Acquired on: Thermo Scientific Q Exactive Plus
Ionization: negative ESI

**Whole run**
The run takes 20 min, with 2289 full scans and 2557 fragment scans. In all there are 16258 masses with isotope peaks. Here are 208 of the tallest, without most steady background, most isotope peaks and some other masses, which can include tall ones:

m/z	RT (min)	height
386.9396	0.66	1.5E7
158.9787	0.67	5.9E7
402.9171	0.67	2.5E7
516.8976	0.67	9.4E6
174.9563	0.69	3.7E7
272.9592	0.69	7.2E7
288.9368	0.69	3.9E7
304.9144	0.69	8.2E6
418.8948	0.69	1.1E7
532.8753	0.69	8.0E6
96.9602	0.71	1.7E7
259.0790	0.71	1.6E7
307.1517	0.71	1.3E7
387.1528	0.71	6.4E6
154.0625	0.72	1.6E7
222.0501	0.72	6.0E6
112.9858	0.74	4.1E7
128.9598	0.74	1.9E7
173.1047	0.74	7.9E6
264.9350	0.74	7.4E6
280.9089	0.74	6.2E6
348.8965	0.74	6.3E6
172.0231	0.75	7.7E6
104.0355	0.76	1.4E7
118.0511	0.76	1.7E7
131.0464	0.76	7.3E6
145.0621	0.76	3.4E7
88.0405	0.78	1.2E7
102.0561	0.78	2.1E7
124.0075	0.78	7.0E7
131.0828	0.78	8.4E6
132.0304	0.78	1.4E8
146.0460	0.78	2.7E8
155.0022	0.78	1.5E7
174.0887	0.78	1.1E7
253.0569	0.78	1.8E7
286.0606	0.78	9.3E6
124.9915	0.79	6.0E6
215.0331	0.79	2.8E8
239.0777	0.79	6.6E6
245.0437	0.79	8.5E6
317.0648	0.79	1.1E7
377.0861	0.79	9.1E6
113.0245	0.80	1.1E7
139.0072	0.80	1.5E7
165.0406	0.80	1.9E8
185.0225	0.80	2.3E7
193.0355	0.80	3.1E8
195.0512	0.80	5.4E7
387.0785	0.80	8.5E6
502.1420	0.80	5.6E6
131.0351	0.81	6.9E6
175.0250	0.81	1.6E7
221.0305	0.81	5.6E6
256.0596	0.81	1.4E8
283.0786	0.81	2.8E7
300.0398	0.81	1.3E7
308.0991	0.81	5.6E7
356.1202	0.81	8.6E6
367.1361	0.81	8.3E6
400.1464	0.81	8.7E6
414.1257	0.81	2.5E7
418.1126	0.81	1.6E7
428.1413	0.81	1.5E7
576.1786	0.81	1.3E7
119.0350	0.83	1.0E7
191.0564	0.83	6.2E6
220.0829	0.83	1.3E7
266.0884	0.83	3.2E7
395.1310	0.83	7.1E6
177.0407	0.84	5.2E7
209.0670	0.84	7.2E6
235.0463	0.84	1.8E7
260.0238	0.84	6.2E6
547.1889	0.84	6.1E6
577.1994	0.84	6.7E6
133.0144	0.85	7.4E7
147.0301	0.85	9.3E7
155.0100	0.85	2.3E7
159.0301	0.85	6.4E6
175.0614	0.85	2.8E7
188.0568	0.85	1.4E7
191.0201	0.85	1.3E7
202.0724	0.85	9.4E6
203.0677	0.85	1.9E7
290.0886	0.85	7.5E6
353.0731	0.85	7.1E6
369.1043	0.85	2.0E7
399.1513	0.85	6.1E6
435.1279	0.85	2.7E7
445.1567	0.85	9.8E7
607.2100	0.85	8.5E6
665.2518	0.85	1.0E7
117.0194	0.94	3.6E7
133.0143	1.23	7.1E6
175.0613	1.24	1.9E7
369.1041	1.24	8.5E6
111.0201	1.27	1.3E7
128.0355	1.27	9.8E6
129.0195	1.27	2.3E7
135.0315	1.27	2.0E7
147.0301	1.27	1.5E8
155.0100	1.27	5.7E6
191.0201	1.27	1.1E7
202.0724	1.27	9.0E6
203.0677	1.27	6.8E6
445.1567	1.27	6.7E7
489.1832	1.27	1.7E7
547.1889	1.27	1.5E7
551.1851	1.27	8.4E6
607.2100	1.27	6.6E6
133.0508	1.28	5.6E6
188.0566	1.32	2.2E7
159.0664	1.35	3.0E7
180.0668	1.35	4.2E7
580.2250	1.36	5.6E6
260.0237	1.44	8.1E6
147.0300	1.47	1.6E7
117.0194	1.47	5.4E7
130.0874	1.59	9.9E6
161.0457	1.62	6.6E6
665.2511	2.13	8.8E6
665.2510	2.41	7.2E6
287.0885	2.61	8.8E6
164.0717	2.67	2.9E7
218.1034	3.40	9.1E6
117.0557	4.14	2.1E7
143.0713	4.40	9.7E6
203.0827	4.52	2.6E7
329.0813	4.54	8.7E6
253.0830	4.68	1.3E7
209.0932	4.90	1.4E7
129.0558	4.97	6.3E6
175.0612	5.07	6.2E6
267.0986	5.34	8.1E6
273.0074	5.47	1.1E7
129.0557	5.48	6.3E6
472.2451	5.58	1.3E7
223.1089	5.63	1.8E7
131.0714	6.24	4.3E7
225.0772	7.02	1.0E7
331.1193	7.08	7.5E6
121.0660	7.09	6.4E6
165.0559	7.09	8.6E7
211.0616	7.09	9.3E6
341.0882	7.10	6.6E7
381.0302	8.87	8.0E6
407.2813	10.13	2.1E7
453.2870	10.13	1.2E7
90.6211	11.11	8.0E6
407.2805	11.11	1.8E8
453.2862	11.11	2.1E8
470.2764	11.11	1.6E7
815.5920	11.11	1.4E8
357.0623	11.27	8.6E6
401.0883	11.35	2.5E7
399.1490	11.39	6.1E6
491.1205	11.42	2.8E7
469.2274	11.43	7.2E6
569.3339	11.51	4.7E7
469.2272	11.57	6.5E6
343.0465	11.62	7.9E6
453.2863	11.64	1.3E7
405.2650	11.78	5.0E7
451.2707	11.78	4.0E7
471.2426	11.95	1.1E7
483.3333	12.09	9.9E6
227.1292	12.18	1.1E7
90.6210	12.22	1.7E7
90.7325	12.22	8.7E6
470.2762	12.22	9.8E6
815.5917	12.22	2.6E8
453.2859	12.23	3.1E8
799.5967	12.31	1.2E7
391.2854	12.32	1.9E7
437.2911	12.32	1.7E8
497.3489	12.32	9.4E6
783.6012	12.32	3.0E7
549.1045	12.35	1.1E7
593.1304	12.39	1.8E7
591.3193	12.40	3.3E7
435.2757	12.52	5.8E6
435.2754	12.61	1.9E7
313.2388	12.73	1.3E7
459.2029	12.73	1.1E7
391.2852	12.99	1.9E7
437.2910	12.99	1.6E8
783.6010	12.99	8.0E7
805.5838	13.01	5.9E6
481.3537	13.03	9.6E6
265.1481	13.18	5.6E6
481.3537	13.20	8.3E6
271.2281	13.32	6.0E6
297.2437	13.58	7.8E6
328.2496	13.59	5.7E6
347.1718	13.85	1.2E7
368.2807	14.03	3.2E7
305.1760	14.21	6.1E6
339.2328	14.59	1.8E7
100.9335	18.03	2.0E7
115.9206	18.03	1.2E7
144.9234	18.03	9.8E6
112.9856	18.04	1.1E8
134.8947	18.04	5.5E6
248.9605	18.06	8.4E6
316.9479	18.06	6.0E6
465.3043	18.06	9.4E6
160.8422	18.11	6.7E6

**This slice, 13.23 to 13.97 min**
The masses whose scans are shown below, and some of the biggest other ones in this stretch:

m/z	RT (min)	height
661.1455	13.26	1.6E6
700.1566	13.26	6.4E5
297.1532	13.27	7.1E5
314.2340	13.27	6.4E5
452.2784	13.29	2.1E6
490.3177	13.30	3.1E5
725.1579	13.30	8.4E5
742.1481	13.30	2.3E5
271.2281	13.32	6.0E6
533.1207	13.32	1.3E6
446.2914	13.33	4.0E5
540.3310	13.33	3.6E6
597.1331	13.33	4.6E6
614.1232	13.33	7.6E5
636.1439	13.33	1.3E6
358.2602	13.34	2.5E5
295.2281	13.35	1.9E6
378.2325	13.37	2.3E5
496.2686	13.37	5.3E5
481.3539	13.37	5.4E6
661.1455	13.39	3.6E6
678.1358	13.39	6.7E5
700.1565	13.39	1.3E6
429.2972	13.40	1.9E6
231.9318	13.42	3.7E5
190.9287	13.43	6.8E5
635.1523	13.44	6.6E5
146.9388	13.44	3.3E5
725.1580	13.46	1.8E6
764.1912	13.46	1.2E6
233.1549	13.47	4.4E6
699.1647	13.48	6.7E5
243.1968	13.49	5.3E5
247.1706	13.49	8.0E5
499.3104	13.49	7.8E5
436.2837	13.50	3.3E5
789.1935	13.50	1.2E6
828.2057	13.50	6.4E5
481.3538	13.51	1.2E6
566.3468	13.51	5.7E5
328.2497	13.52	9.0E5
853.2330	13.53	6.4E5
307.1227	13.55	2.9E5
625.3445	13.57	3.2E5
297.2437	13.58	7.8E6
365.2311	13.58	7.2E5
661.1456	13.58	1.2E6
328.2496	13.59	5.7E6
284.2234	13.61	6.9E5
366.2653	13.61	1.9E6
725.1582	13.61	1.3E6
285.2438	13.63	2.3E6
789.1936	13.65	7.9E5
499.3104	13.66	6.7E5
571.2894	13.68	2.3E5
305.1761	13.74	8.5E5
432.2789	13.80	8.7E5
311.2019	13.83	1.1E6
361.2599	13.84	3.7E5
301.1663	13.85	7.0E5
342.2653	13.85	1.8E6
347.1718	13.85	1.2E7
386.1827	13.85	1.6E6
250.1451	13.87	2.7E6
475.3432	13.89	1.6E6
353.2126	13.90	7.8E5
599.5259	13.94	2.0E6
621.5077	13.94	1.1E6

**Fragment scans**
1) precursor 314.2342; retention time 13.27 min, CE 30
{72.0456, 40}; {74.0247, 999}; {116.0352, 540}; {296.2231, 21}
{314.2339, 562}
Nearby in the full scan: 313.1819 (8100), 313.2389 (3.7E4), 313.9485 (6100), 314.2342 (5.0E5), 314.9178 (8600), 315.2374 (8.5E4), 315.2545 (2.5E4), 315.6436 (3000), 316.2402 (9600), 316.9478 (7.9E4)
Ion C17H32NO4-, likely [M-H]- of C17H33NO4; structure open. Confidence 0.99. Class: Carboxylic acids and derivatives.
Possible structures for C17H33NO4 [M-H]- (probability): 8% CCCCCCCCCCCCC(O)CC(=O)NCC(=O)O (in silico); 92% none of these
Peak assignments: 74.0247 C2H4NO2-; 116.0352 C4H6NO3-; 314.2339 precursor

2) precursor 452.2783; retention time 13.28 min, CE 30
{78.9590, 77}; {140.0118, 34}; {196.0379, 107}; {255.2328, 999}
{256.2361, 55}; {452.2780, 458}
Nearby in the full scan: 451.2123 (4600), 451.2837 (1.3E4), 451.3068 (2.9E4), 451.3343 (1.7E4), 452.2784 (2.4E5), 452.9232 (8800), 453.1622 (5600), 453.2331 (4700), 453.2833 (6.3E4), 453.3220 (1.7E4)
Level 3: LPE 16:0 | C21H44NO7P | [M-H]-.
Peak assignments: 78.9590 O3P-; 196.0379 C5H11NO5P-; 255.2328 C16H31O2-; 452.2780 precursor

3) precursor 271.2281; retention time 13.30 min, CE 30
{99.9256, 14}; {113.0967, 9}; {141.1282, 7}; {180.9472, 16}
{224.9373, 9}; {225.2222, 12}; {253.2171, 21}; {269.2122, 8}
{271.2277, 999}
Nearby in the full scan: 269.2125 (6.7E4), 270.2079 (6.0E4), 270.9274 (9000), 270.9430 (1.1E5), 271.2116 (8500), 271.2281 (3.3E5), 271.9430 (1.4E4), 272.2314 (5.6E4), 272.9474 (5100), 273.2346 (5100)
Composition C16H31O3-; not identified further. Confidence 0.99.
Peak assignments: 113.0967 C7H13O-; 141.1282 C9H17O-; 225.2222 C15H29O-; 253.2171 C16H29O2-; 271.2277 precursor

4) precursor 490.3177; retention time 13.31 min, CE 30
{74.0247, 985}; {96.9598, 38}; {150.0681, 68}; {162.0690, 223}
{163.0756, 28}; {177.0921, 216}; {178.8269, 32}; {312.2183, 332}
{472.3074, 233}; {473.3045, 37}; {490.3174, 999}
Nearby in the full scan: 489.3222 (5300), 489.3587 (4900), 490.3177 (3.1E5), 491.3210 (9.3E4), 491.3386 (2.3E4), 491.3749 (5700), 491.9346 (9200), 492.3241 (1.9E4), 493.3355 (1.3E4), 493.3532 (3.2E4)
Best ion formula, uncertain: C28H44NO6-. Confidence 0.85.
Peak assignments: 74.0247 C2H4NO2-; 162.0690 C10H10O2-•; 177.0921 C11H13O2-; 312.2183 C17H30NO4-; 472.3074 C28H42NO5-; 490.3174 precursor

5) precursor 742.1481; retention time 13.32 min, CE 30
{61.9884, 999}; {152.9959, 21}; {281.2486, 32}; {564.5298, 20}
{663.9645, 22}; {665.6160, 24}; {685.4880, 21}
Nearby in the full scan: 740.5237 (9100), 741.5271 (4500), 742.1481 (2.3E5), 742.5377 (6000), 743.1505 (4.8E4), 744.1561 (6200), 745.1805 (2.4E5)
Unknown.

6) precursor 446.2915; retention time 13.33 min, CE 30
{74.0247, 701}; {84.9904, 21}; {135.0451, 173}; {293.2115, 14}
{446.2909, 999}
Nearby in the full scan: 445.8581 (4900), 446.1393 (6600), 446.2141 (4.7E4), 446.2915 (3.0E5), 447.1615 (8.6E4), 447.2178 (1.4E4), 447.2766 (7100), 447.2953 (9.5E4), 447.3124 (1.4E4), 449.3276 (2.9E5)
Ion C26H40NO5-, likely [M-H]- of C26H41NO5; structure open. Confidence 0.97.
Peak assignments: 74.0247 C2H4NO2-; 135.0451 C8H7O2-; 446.2909 precursor

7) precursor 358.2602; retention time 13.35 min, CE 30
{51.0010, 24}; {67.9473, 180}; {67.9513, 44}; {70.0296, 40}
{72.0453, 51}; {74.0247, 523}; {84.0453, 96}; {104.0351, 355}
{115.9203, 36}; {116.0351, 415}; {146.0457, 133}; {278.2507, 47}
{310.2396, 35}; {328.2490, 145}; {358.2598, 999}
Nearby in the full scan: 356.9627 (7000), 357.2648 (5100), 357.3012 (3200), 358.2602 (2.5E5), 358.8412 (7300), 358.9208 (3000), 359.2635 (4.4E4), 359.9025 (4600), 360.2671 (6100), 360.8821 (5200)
Ion C19H36NO5-, likely [M-H]- of C19H37NO5; structure open. Confidence 0.98. Class: Carboxylic acids and derivatives.
Possible structures for C19H37NO5 [M-H]- (probability): 17% 3-hydroxyhexadecanoyl serine, CCCCCCCCCCCCCC(O)CC(=O)NC(CO)C(=O)O (in silico); 83% none of these
Peak assignments: 70.0296 C3H4NO-; 72.0453 C3H6NO-; 74.0247 C2H4NO2-; 84.0453 C4H6NO-; 104.0351 C3H6NO3-; 116.0351 C4H6NO3-; 146.0457 C5H8NO4-; 310.2396 C18H32NO3-; 328.2490 C18H34NO4-; 358.2598 precursor

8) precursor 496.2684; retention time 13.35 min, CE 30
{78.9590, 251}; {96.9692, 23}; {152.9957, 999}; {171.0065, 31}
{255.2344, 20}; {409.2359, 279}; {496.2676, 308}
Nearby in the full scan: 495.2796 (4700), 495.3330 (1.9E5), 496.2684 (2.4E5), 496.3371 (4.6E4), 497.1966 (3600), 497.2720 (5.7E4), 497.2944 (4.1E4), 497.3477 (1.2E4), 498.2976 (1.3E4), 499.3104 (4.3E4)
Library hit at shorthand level: LPS 16:0 | C22H44NO9P | [M-H]-. Belongs to lysophosphatidylserine.
Peak assignments: 78.9590 O3P-; 96.9692 H2O4P-; 152.9957 C3H6O5P-; 409.2359 C19H38O7P-; 496.2676 precursor

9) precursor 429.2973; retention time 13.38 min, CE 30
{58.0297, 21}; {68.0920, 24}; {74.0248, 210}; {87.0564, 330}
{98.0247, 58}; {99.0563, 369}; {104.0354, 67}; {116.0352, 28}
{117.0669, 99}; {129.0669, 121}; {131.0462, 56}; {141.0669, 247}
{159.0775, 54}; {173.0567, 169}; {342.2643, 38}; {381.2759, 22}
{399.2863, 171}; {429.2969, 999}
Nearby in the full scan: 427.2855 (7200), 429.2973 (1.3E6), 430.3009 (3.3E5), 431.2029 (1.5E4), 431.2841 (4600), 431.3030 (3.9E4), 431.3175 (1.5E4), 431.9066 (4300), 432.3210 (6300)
Ion C22H41N2O6-, likely [M-H]- of C22H42N2O6; structure open. Confidence 1.00. Class: Carboxylic acids and derivatives.
Possible structures for C22H42N2O6 [M-H]- (probability): 24% N-3-hydroxy-13-methyl-hexadecanoyl glycyl-serine, CC(C)CCCCCCCCCCCC(O)CC(=O)NCC(=O)NC(CO)C(=O)O; 8% CCCCCCCCCCCCCCC(O)CC(=O)NCC(=O)NC(CO)C(=O)O (in silico); 68% none of these
Peak assignments: 58.0297 C2H4NO-; 74.0248 C2H4NO2-; 87.0564 C3H7N2O-; 98.0247 C4H4NO2-; 99.0563 C4H7N2O-; 104.0354 C3H6NO3-; 116.0352 C4H6NO3-; 117.0669 C4H9N2O2-; 129.0669 C5H9N2O2-; 131.0462 C4H7N2O3-; 141.0669 C6H9N2O2-; 159.0775 C6H11N2O3-; 173.0567 C6H9N2O4-; 342.2643 C19H36NO4-; 381.2759 C21H37N2O4-; 399.2863 C21H39N2O5-; 429.2969 precursor

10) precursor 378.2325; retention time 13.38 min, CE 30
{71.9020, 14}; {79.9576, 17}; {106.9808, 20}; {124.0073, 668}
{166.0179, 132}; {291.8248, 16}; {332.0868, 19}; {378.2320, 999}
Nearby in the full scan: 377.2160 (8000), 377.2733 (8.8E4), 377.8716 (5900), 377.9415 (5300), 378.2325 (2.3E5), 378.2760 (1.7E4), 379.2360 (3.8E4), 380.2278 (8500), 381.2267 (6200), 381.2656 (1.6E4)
Ion C18H36NO5S-, likely [M-H]- of C18H37NO5S; structure open. Confidence 1.00.
Possible structures for C18H37NO5S [M-H]- (probability): 23% CCCCCCCCCCCCCC(O)CC(=O)NCCS(=O)(=O)O (in silico); 77% none of these
Peak assignments: 124.0073 C2H6NO3S-; 166.0179 C4H8NO4S-; 378.2320 precursor

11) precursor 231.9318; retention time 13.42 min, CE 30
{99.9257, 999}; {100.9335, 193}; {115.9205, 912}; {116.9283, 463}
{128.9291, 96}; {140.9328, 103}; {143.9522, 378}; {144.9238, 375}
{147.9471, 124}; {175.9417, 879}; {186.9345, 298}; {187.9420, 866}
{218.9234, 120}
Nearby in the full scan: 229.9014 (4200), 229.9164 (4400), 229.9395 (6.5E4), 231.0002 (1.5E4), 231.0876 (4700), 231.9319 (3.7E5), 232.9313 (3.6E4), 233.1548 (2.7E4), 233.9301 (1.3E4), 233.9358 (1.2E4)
Likely inorganic or metal-containing ion. Confidence 0.80.

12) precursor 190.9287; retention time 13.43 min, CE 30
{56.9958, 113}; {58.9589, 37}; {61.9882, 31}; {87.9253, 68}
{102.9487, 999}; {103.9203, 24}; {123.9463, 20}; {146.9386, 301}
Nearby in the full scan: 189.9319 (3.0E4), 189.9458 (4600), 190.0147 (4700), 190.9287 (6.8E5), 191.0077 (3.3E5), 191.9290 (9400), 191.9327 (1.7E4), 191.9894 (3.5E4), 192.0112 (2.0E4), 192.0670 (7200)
Likely inorganic or metal-containing ion. Confidence 0.80.

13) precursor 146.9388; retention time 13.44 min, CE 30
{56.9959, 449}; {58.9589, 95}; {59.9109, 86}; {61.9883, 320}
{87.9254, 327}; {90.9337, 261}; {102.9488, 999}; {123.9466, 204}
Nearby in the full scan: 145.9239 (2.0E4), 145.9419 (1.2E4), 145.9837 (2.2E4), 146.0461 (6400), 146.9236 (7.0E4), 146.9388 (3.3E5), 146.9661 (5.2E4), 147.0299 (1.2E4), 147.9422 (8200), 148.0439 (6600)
Likely inorganic or metal-containing ion. Confidence 0.80.

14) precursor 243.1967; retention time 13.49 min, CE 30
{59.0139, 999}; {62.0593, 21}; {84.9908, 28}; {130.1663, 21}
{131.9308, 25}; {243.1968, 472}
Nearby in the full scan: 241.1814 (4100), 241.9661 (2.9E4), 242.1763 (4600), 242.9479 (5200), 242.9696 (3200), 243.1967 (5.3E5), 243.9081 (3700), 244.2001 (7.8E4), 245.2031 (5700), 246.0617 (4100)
Ion C14H27O3-, likely [M-H]- of C14H28O3; structure open. Confidence 0.97.
Possible structures for C14H28O3 [M-H]- (probability): 21% hydroxytetradecanoate, CCCCCCCCCCCC(O)CC(=O)O; 79% none of these
Peak assignments: 59.0139 C2H3O2-; 243.1968 precursor

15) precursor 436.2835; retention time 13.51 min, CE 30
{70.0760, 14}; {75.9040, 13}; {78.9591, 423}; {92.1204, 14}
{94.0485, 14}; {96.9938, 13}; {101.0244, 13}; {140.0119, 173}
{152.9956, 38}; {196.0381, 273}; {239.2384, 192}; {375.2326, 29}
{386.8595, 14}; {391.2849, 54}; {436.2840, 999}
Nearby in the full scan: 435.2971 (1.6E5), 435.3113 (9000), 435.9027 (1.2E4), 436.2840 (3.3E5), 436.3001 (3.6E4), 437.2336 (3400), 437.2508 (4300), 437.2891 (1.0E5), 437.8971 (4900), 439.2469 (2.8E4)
Composition C21H43NO6P-; not identified further. Confidence 1.00. Class: Glycerophospholipids.
Peak assignments: 78.9591 O3P-; 140.0119 C2H7NO4P-; 152.9956 C3H6O5P-; 196.0381 C5H11NO5P-; 239.2384 C16H31O-; 436.2840 precursor

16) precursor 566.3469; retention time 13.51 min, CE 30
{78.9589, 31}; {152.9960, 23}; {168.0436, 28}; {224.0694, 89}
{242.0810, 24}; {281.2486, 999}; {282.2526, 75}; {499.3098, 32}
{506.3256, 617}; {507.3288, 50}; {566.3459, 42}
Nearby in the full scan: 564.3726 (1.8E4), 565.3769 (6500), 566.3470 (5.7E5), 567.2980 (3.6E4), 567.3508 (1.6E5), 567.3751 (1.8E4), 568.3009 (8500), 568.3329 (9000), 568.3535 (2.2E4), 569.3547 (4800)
Fragments are those of a lysophosphatidylcholine. Mass fits LPC 18:1, C26H52NO7P, as [M+HCOO]-.
Peak assignments: 224.0694 C7H15NO5P-; 281.2486 C18H33O2-; 506.3256 C25H49NO7P-; 566.3459 precursor

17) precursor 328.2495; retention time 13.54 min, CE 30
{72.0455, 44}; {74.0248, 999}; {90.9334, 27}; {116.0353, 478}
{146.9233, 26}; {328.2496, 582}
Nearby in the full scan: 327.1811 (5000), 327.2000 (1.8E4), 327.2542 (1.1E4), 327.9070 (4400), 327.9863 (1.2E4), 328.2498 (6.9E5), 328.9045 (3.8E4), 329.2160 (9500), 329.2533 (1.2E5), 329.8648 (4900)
Composition C18H34NO4-; not identified further. Confidence 1.00. Class: Carboxylic acids and derivatives.
Peak assignments: 72.0455 C3H6NO-; 74.0248 C2H4NO2-; 116.0353 C4H6NO3-; 328.2496 precursor

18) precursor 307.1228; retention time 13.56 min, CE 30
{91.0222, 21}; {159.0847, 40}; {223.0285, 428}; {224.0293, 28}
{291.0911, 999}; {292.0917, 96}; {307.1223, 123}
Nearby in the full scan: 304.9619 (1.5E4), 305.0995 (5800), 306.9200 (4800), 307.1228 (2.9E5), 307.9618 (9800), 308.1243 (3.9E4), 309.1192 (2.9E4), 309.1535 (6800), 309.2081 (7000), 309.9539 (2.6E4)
Formula only (level 4): C13H24O6S, [M-H]-.
Peak assignments: 223.0285 C7H11O6S-; 291.0911 C12H19O6S-; 307.1223 precursor

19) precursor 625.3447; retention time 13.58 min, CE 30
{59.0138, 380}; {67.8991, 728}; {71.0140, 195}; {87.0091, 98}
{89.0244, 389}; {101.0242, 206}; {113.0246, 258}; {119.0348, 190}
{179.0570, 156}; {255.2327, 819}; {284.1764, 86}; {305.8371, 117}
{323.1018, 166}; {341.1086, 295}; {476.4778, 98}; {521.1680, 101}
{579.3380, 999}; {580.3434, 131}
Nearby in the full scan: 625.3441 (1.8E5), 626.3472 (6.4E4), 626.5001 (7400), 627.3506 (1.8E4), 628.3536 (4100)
Composition C29H53O14-; not identified further. Confidence 1.00.
Peak assignments: 59.0138 C2H3O2-; 71.0140 C3H3O2-; 87.0091 C3H3O3-; 89.0244 C3H5O3-; 101.0242 C4H5O3-; 113.0246 C5H5O3-; 119.0348 C4H7O4-; 179.0570 C6H11O6-; 255.2327 C16H31O2-; 341.1086 C12H21O11-; 579.3380 C28H51O12-

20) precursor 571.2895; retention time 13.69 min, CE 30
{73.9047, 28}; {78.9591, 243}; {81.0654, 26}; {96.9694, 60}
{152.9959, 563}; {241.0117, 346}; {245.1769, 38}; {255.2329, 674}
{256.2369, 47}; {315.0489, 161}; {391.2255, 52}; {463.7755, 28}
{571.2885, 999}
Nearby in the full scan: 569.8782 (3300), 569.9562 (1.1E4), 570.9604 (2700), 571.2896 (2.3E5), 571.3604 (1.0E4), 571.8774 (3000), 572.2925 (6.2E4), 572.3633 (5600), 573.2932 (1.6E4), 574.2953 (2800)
LPI 16:0, C25H49O12P, [M-H]-; lysophosphatidylinositol by its class-specific fragments.
Peak assignments: 78.9591 O3P-; 96.9694 H2O4P-; 152.9959 C3H6O5P-; 241.0117 C6H10O8P-; 245.1769 C13H25O4-; 255.2329 C16H31O2-; 315.0489 C9H16O10P-; 391.2255 C19H36O6P-; 571.2885 precursor

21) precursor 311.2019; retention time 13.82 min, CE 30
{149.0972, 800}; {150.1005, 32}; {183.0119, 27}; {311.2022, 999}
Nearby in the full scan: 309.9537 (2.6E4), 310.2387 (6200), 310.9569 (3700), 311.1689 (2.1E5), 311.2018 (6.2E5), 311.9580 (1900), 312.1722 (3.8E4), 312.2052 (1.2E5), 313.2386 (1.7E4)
Ion C21H27O2-, likely [M-H]- of C21H28O2; structure open. Confidence 1.00.
Possible structures for C21H28O2 [M-H]- (probability): 13% 4-tert-butyl-2-[(5-tert-butyl-2-hydroxyphenyl)methyl]phenol, CC(C)(C)c1ccc(O)c(Cc2cc(C(C)(C)C)ccc2O)c1; 9% Cc1ccc(C(C)C)c(O)c1Cc1c(C)ccc(C(C)C)c1O; 5% 2-tert-butyl-6-[(3-tert-butyl-2-hydroxyphenyl)methyl]phenol, CC(C)(C)c1cccc(Cc2cccc(C(C)(C)C)c2O)c1O; 4% 4-butan-2-yl-2-[(5-butan-2-yl-2-hydroxyphenyl)methyl]phenol, CCC(C)c1ccc(O)c(Cc2cc(C(C)CC)ccc2O)c1; 3% Cc1cc(Cc2cc(C)c(C(C)C)cc2O)c(O)cc1C(C)C; 66% none of these
Peak assignments: 149.0972 C10H13O-; 311.2022 precursor

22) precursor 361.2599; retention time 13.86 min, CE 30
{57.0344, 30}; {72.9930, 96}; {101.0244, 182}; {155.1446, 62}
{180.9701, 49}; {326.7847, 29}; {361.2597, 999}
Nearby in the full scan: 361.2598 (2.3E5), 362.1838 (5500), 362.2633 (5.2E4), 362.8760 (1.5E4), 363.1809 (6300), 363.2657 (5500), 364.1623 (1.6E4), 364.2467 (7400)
Ion C19H37O6-, likely [M-H]- of C19H38O6; structure open. Confidence 0.96.
Possible structures for C19H38O6 [M-H]- (probability): 15% 2-[2-[2-(2-undecoxyethoxy)ethoxy]ethoxy]acetic acid, CCCCCCCCCCCOCCOCCOCCOCC(=O)O; 14% CCCCCCCCCCOCCCOCCOCCOCC(=O)O (in silico); 71% none of these
Peak assignments: 57.0344 C3H5O-; 72.9930 C2HO3-; 101.0244 C4H5O3-; 155.1446 C10H19O-; 361.2597 precursor

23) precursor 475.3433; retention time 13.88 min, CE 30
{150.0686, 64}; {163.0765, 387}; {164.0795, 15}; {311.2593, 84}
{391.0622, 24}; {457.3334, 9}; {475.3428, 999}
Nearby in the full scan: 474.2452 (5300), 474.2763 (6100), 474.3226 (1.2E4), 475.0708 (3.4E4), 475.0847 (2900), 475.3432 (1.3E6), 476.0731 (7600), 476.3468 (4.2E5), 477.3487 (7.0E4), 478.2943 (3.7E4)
Composition C29H47O5-; not identified further. Confidence 1.00. Class: Prenol lipids.
Peak assignments: 150.0686 C9H10O2-•; 163.0765 C10H11O2-; 311.2593 C19H35O3-; 475.3428 precursor

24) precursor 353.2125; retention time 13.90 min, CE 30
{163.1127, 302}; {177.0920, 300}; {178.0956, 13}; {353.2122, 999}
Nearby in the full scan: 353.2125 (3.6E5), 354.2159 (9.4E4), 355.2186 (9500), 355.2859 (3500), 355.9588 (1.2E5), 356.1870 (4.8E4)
Ion C23H29O3-, likely [M-H]- of C23H30O3; structure open. Confidence 1.00. Class: Benzene and substituted derivatives.
Possible structures for C23H30O3 [M-H]- (probability): 10% Cc1cc(Cc2cc(C)cc(C(C)(C)C=O)c2O)c(O)c(C(C)(C)C)c1 (in silico); 9% Cc1cc(C(C)(C)C)cc(Cc2cc(C(C)(C)C)cc(C=O)c2O)c1O; 4% Cc1cc(Cc2cc(C=O)cc(C(C)(C)C)c2O)c(O)c(C(C)(C)C)c1 (in silico); 3% bis(3-tert-butyl-2-hydroxy-5-methylphenyl)methanone, Cc1cc(C(=O)c2cc(C)cc(C(C)(C)C)c2O)c(O)c(C(C)(C)C)c1; 74% none of these
Peak assignments: 163.1127 C11H15O-; 177.0920 C11H13O2-; 353.2122 precursor

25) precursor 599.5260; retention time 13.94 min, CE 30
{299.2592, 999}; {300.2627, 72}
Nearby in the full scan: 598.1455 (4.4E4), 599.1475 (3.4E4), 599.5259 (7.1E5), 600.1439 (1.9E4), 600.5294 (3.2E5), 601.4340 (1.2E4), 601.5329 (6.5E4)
Best ion formula, uncertain: C36H71O6-. Confidence 0.60.
Peak assignments: 299.2592 C18H35O3-

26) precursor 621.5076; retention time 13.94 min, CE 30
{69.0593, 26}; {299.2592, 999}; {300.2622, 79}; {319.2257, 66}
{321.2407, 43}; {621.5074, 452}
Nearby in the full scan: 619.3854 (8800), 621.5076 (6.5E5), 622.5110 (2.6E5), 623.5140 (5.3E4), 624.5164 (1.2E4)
Composition C36H70NaO6-; not identified further. Another ion of the same compound would help confirm this. Confidence 0.97.
Peak assignments: 299.2592 C18H35O3-; 319.2257 C18H32NaO3-; 321.2407 C18H34NaO3-; 621.5074 precursor

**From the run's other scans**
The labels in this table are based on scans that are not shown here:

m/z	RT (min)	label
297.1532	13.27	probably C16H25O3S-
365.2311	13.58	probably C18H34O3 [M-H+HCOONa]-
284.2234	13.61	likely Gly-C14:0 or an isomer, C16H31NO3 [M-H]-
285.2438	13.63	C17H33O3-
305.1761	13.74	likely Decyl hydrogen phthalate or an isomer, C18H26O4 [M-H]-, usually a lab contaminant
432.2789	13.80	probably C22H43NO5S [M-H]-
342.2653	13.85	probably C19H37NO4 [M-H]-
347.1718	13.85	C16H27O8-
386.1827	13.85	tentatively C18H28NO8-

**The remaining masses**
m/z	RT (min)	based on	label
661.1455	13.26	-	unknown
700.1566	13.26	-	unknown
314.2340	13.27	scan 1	probably C17H33NO4 [M-H]-
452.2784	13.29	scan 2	LPE 16:0, C21H44NO7P [M-H]-
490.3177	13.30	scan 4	tentatively C28H44NO6-
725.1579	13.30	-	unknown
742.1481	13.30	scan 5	unknown
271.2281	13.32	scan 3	C16H31O3-
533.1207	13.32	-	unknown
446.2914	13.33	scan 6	probably C26H41NO5 [M-H]-
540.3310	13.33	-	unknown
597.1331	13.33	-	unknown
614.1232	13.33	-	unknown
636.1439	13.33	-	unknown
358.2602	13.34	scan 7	probably C19H37NO5 [M-H]-
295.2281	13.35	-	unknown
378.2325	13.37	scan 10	probably C18H37NO5S [M-H]-
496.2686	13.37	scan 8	putatively LPS 16:0, C22H44NO9P [M-H]-
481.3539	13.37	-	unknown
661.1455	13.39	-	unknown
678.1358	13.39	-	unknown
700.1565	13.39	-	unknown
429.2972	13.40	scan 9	probably C22H42N2O6 [M-H]-
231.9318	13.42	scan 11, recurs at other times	probably an inorganic or metal-containing ion (perhaps background, or a peak's tail)
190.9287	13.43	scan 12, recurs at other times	probably an inorganic or metal-containing ion (perhaps background, or a peak's tail)
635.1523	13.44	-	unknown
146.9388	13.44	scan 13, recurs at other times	probably an inorganic or metal-containing ion (perhaps background, or a peak's tail)
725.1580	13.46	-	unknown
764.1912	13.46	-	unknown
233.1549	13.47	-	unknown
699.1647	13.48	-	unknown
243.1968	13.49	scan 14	probably C14H28O3 [M-H]-
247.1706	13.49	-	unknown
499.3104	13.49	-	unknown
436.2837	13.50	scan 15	C21H43NO6P-
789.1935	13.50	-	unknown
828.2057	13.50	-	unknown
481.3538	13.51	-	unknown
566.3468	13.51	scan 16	LPC 18:1, C26H52NO7P [M+HCOO]-
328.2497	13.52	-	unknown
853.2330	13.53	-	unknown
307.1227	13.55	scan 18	probably C13H24O6S [M-H]-
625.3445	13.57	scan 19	C29H53O14-
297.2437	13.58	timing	probably [M-H]- of the molecule that gives 365.2311 (C18H34O3)
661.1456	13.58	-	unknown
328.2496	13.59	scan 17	C18H34NO4-
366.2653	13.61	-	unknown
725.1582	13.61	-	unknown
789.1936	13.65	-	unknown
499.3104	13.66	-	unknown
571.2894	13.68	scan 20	LPI 16:0, C25H49O12P [M-H]-
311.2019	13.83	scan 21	probably C21H28O2 [M-H]-
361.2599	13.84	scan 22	probably C19H38O6 [M-H]-
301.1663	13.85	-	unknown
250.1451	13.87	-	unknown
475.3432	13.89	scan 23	C29H47O5-
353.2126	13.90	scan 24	probably C23H30O3 [M-H]-
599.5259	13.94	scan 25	tentatively C36H71O6-
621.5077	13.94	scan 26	probably C36H70NaO6-

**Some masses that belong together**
- At 13.58 min, 2 masses probably come from one molecule, C18H34O3: 365.2311 [M-H+HCOONa]- and 297.2437 [M-H]-.